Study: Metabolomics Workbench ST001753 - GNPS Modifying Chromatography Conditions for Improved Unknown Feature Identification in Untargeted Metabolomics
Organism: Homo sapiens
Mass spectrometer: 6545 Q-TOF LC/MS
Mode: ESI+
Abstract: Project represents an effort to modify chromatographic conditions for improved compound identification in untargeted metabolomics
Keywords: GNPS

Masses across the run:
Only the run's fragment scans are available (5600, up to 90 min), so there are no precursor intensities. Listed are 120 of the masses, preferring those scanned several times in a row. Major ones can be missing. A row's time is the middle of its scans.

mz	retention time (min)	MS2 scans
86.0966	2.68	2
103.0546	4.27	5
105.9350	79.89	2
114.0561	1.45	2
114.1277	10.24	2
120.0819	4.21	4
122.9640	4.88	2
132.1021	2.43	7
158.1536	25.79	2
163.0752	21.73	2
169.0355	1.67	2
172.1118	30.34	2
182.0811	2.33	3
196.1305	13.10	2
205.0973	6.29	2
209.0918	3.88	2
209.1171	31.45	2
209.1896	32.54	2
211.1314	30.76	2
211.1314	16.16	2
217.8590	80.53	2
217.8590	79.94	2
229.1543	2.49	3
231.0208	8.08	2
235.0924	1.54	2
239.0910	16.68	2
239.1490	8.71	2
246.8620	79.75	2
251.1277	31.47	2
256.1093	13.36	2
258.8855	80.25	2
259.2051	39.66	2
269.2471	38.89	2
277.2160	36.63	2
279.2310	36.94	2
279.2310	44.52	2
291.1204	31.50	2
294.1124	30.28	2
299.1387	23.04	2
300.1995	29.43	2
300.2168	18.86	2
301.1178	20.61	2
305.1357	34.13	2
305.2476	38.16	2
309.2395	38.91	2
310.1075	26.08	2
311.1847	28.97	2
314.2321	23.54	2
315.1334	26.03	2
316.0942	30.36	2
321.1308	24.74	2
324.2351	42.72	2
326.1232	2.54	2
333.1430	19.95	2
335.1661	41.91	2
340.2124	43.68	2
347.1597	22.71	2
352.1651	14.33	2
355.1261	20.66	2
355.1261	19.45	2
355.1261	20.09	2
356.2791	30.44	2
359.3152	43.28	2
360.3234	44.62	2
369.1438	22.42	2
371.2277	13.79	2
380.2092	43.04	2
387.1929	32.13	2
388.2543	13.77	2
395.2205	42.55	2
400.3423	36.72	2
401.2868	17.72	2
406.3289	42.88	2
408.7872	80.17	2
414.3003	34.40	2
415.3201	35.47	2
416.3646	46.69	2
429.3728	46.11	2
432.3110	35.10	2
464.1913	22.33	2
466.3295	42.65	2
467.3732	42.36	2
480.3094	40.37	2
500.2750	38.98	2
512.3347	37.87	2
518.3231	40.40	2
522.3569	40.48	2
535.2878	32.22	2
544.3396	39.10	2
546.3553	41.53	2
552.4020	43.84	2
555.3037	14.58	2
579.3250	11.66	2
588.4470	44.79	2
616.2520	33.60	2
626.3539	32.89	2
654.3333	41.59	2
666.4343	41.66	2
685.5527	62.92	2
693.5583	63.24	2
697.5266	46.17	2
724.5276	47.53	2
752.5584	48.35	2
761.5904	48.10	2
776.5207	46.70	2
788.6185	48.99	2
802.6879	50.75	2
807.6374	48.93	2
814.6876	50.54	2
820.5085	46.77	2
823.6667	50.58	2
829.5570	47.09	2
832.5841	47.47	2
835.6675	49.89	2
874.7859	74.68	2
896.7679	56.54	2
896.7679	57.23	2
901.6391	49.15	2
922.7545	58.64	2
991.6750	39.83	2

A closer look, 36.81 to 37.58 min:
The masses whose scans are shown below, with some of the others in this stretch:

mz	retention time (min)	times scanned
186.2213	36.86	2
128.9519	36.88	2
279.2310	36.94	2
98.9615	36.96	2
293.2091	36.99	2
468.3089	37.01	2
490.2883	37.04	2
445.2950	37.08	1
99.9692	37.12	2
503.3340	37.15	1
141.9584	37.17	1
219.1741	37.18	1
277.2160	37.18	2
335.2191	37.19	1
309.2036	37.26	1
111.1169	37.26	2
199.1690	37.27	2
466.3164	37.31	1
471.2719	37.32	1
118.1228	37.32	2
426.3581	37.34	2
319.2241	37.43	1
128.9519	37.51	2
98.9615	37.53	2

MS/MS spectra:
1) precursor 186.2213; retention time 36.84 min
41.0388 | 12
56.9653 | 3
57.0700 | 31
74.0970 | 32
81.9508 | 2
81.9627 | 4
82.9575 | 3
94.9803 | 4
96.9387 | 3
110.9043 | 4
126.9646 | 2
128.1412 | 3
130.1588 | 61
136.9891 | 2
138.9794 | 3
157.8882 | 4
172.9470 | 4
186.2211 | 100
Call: Tentative composition C12H28N+. This spectrum alone may not be enough to confirm it. Estimated probability 0.65.
Peaks:
  186.2211: precursor
  130.1588: C8H20N+ (loss of C4H8)
  74.0970: C4H12N+ (loss of C8H16)
  57.0700: C4H9+ (loss of C8H19N)
  41.0388: C3H5+

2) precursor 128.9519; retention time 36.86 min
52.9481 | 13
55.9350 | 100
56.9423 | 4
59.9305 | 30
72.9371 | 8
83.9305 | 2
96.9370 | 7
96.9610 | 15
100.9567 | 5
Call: Reads as inorganic or metal-containing ion. Estimated probability 0.80.

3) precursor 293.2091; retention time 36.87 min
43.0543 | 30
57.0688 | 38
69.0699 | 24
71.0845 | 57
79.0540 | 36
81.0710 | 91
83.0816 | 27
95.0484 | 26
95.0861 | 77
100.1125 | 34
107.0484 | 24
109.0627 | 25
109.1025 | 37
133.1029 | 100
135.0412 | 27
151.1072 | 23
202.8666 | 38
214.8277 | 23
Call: Tentative composition C18H29O3+. This scan alone may not settle the call.

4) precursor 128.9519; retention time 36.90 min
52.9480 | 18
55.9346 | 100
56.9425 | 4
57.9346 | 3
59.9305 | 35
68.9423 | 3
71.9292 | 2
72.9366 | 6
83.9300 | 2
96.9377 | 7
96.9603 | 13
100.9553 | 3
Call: Reads as inorganic or metal-containing ion. Estimated probability 0.80.

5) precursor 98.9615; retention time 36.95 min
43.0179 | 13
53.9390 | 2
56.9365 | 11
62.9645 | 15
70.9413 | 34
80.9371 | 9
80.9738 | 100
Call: Reads as inorganic or metal-containing ion. Estimated probability 0.80.

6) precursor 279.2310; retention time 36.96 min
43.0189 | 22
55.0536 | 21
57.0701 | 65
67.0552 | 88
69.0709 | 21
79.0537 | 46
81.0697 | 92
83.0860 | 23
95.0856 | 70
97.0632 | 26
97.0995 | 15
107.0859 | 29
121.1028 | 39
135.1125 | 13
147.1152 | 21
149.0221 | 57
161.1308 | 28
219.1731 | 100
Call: The ion is C18H31O2+. Estimated probability 1.00. Likely class: Fatty Acyls.
Peaks:
  219.1731: C15H23O+ (loss of C3H8O)
  107.0859: C8H11+ (loss of C10H20O2)
  95.0856: C7H11+ (loss of C11H20O2)
  83.0860: C6H11+ (loss of C12H20O2)
  81.0697: C6H9+ (loss of C12H22O2)
  79.0537: C6H7+
  69.0709: C5H9+
  67.0552: C5H7+
  57.0701: C4H9+
  55.0536: C4H7+
  43.0189: C2H3O+

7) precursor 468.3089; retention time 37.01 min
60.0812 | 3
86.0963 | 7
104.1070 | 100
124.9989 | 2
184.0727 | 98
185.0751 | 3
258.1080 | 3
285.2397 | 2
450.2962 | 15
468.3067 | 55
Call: [M+H]+ of LPC 14:0, C22H46NO7P (rule-based lipid annotation).
Peaks:
  468.3067: precursor
  450.2962: C22H45NO6P+ (loss of H2O)
  184.0727: C5H15NO4P+
  104.1070: C5H14NO+
  86.0963: C5H12N+

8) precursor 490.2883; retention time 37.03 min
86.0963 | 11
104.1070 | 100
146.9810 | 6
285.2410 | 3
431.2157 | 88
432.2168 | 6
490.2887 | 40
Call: Elutes with scan 7, and together they fit one molecule, C22H46NO7P, as [M+H]+ there and [M+Na]+ here. LPC 14:0, C22H46NO7P, [M+Na]+ (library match). The spectrum gives chain length, not branching or attachment site.
Peaks:
  490.2887: precursor
  431.2157: C19H37NaO7P+ (loss of C3H9N)
  285.2410: C17H33O3+
  146.9810: C2H5NaO4P+
  104.1070: C5H14NO+
  86.0963: C5H12N+

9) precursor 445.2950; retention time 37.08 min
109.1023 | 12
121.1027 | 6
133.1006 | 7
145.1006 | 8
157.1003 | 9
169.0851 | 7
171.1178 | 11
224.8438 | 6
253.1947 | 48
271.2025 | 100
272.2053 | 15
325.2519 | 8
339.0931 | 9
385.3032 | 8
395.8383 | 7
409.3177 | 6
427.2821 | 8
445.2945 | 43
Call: Ion C27H41O5+, likely [M+H]+ of C27H40O5; structure open.

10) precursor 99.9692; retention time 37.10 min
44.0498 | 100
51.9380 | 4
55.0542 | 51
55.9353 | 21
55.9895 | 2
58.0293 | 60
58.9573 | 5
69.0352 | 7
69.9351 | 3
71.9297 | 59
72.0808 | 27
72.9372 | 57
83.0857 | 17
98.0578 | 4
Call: Unassigned.

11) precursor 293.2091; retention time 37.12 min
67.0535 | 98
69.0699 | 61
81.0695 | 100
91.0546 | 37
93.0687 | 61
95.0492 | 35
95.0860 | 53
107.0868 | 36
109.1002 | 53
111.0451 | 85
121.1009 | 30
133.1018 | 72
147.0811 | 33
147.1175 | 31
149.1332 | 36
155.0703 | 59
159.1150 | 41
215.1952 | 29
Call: Tentative composition C18H29O3+. Estimated probability 0.64.
Peaks:
  155.0703: C8H11O3+ (loss of C10H18)
  149.1332: C11H17+ (loss of C7H12O3)
  147.1175: C11H15+ (loss of C7H14O3)
  147.0811: C10H11O+ (loss of C8H18O2)
  133.1018: C10H13+ (loss of C8H16O3)
  121.1009: C9H13+ (loss of C9H16O3)
  111.0451: C6H7O2+ (loss of C12H22O)
  109.1002: C8H13+ (loss of C10H16O3)
  95.0860: C7H11+ (loss of C11H18O3)
  95.0492: C6H7O+ (loss of C12H22O2)
  93.0687: C7H9+
  91.0546: C7H7+
  81.0695: C6H9+
  69.0699: C5H9+
  67.0535: C5H7+

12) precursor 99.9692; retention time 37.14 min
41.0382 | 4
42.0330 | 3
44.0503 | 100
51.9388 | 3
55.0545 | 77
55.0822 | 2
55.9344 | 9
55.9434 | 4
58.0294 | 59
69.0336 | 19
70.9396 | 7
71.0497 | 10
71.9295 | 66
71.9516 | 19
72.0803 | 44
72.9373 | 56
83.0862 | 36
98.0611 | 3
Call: No confident match or formula.

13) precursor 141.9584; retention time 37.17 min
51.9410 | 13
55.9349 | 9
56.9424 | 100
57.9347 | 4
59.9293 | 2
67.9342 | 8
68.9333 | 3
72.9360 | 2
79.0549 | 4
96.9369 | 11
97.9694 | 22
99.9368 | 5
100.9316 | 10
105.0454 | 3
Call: Reads as inorganic or metal-containing ion. Estimated probability 0.80.

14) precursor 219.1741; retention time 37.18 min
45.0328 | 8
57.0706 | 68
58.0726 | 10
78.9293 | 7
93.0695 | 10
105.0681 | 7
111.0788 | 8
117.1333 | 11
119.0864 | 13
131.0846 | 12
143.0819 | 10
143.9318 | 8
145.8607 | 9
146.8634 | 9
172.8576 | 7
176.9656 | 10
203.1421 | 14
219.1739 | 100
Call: Ion C15H23O+, likely [M+H]+ of C15H22O; structure open. Estimated probability 0.78.
Peaks:
  219.1739: precursor
  203.1421: C14H19O+ (loss of CH4)
  131.0846: C10H11+ (loss of C5H12O)
  119.0864: C9H11+ (loss of C6H12O)
  93.0695: C7H9+ (loss of C8H14O)
  57.0706: C4H9+ (loss of C11H14O)
  45.0328: C2H5O+ (loss of C13H18)

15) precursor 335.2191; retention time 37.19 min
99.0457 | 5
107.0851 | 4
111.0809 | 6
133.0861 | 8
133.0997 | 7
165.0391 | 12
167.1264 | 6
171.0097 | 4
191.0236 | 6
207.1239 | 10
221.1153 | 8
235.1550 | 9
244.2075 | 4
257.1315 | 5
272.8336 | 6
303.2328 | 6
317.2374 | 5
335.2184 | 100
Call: Fragments with one fitting formula: 107.0851 C8H11+.

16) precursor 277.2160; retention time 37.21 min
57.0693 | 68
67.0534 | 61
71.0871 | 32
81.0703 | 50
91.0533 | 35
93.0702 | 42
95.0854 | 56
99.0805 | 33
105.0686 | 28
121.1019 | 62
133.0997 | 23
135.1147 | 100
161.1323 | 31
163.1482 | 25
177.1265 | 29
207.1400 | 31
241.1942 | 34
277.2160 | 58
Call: The ion is C18H29O2+. Estimated probability 1.00. Likely class: Fatty Acyls.
Peaks:
  277.2160: precursor
  241.1942: C18H25+ (loss of 2 H2O)
  177.1265: C12H17O+ (loss of C6H12O)
  163.1482: C12H19+ (loss of C6H10O2)
  161.1323: C12H17+ (loss of C6H12O2)
  121.1019: C9H13+ (loss of C9H16O2)
  105.0686: C8H9+ (loss of C10H20O2)
  99.0805: C6H11O+ (loss of C12H18O)
  95.0854: C7H11+ (loss of C11H18O2)
  93.0702: C7H9+ (loss of C11H20O2)
  91.0533: C7H7+ (loss of C11H22O2)
  81.0703: C6H9+ (loss of C12H20O2)
  67.0534: C5H7+
  57.0693: C4H9+

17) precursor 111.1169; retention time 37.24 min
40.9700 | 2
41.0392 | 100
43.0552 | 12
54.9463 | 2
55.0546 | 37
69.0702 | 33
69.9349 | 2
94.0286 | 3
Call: The ion is C8H15+. Estimated probability 1.00.
Peaks:
  69.0702: C5H9+ (loss of C3H6)
  55.0546: C4H7+ (loss of C4H8)
  43.0552: C3H7+ (loss of C5H8)
  41.0392: C3H5+ (loss of C5H10)

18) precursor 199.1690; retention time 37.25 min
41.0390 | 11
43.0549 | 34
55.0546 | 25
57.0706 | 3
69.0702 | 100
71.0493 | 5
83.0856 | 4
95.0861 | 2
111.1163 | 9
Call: The ion is C12H23O2+. Estimated probability 1.00.
Candidates for C12H24O3 [M+H-H2O]+, with the chance of each:
  CC(C)C(=O)OCC(C)(C)C(O)C(C)C, p=11%
  other, p=89%
Peaks:
  111.1163: C8H15+ (loss of C4H8O2)
  83.0856: C6H11+ (loss of C6H12O2)
  71.0493: C4H7O+ (loss of C8H16O)
  69.0702: C5H9+ (loss of C7H14O2)
  55.0546: C4H7+ (loss of C8H16O2)
  43.0549: C3H7+ (loss of C9H16O2)
  41.0390: C3H5+ (loss of C9H18O2)

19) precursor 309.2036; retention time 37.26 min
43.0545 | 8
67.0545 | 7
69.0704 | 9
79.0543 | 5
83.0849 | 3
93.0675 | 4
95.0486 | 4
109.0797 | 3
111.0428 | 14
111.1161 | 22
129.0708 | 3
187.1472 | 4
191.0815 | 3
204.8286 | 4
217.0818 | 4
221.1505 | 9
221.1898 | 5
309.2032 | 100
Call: [M+Na]+ of C16H30O4; best candidate, uncertain: 2,2,4-Trimethyl-1,3-pentadienol diisobutyrate, CC(C)C(=O)OCC(C)(C)C(OC(=O)C(C)C)C(C)C. Estimated probability 0.58. Likely class: Carboxylic acids and derivatives.
Candidates for C16H30O4 [M+Na]+, with the chance of each:
  2,2,4-Trimethyl-1,3-pentadienol diisobutyrate, CC(C)C(=O)OCC(C)(C)C(OC(=O)C(C)C)C(C)C, p=58%
  2,4,4-trimethylpentane-1,3-diyl bis(2-methylpropanoate), CC(C)C(=O)OCC(C)C(OC(=O)C(C)C)C(C)(C)C, p=8%
  other, p=34%
Peaks:
  309.2032: precursor
  221.1898: C15H25O+
  221.1505: C12H22NaO2+ (loss of C4H8O2)
  187.1472: C14H19+
  129.0708: C10H9+
  111.1161: C8H15+ (loss of C8H15NaO4)
  95.0486: C6H7O+
  83.0849: C6H11+
  79.0543: C6H7+
  69.0704: C5H9+
  67.0545: C5H7+
  43.0545: C3H7+

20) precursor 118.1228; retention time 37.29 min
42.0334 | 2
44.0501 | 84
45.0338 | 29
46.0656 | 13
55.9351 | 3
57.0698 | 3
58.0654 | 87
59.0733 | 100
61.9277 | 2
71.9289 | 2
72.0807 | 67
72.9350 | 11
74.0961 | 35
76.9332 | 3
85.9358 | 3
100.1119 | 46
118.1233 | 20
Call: Likely N,N-Diethylethanolamine, CCN(CC)CCO (C6H15NO, [M+H]+). Estimated probability 0.80. Likely class: Organonitrogen compounds.
Candidates for C6H15NO [M+H]+, with the chance of each:
  N,N-Diethylethanolamine, CCN(CC)CCO, p=80%
  other, p=20%
Peaks:
  118.1233: precursor
  100.1119: C6H14N+ (loss of H2O)
  74.0961: C4H12N+ (loss of C2H4O)
  72.0807: C4H10N+ (loss of C2H6O)
  58.0654: C3H8N+ (loss of C3H8O)
  46.0656: C2H8N+ (loss of C4H8O)
  45.0338: C2H5O+ (loss of C4H11N)
  44.0501: C2H6N+ (loss of C4H10O)

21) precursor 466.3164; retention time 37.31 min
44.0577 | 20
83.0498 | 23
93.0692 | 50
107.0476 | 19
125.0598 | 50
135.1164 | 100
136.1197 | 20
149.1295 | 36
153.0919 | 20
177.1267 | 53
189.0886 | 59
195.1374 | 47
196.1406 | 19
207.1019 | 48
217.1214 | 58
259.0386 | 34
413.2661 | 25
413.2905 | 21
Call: Tentative composition C26H44NO6+. Estimated probability 0.71.
Peaks:
  413.2905: C23H41O6+ (loss of C3H3N)
  413.2661: C26H37O4+ (loss of 2 H2O + NH3)
  217.1214: C14H17O2+
  207.1019: C12H15O3+
  195.1374: C12H19O2+
  177.1267: C12H17O+
  153.0919: C9H13O2+
  135.1164: C10H15+
  125.0598: C7H9O2+
  93.0692: C7H9+
  83.0498: C5H7O+

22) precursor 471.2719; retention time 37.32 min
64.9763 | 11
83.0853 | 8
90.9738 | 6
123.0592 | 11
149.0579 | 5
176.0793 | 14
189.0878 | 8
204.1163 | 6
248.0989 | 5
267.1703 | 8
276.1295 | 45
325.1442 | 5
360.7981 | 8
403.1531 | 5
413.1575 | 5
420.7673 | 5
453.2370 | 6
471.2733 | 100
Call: Tentative composition C26H40NaO6+. Another ion of the same compound would help confirm this.

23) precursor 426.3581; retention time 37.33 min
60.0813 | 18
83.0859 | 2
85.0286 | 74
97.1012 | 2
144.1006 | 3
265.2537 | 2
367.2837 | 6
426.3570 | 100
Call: The ion is C25H48NO4+. Estimated probability 1.00. Likely class: Fatty Acyls.
Peaks:
  426.3570: precursor
  367.2837: C22H39O4+ (loss of C3H9N)
  85.0286: C4H5O2+
  60.0813: C3H10N+

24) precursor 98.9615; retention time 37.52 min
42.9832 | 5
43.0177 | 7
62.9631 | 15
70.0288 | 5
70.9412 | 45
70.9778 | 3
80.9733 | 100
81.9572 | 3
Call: Reads as inorganic or metal-containing ion. Estimated probability 0.80.

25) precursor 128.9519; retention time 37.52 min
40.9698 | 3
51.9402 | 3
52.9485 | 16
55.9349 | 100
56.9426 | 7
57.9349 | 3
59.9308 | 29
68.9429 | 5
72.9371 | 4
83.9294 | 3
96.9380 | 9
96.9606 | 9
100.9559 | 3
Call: Reads as inorganic or metal-containing ion. Estimated probability 0.80.

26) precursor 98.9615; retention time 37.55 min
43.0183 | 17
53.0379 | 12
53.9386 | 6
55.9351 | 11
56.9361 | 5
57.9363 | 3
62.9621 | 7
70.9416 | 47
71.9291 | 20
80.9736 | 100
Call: Reads as inorganic or metal-containing ion. Estimated probability 0.80.

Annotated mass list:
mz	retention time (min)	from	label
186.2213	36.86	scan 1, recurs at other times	tentatively C12H28N+ (perhaps background, or a peak's tail)
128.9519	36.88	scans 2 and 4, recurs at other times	probably an inorganic or metal-containing ion (perhaps background, or a peak's tail)
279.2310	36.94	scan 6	C18H31O2+
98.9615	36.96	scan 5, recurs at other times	probably an inorganic or metal-containing ion (perhaps background, or a peak's tail)
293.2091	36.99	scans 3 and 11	tentatively C18H29O3+
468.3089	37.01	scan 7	LPC 14:0, C22H46NO7P [M+H]+
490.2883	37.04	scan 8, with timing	probably [M+Na]+ of the molecule that gives 468.3089 (LPC 14:0)
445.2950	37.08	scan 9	probably C27H40O5 [M+H]+
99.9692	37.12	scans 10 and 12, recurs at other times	unassigned (perhaps background, or a peak's tail)
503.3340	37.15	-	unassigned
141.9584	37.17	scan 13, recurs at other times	probably an inorganic or metal-containing ion (perhaps background, or a peak's tail)
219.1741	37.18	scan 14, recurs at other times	probably C15H22O [M+H]+ (perhaps background, or a peak's tail)
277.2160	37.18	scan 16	C18H29O2+
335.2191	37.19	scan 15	unassigned
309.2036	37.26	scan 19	tentatively 2,2,4-Trimethyl-1,3-pentadienol diisobutyrate, C16H30O4 [M+Na]+, usually a lab contaminant
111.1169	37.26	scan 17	C8H15+
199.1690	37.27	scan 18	C12H23O2+
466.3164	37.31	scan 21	tentatively C26H44NO6+
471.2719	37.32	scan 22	tentatively C26H40NaO6+
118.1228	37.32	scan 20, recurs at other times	likely N,N-Diethylethanolamine, C6H15NO [M+H]+, usually a lab contaminant (perhaps background, or a peak's tail)
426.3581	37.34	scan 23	C25H48NO4+
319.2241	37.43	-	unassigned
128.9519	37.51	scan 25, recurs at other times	probably an inorganic or metal-containing ion (perhaps background, or a peak's tail)
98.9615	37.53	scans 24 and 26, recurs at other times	probably an inorganic or metal-containing ion (perhaps background, or a peak's tail)

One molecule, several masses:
- At 37.01 min, 2 masses probably come from one molecule, LPC 14:0 (C22H46NO7P): 468.3089 [M+H]+ and 490.2883 [M+Na]+.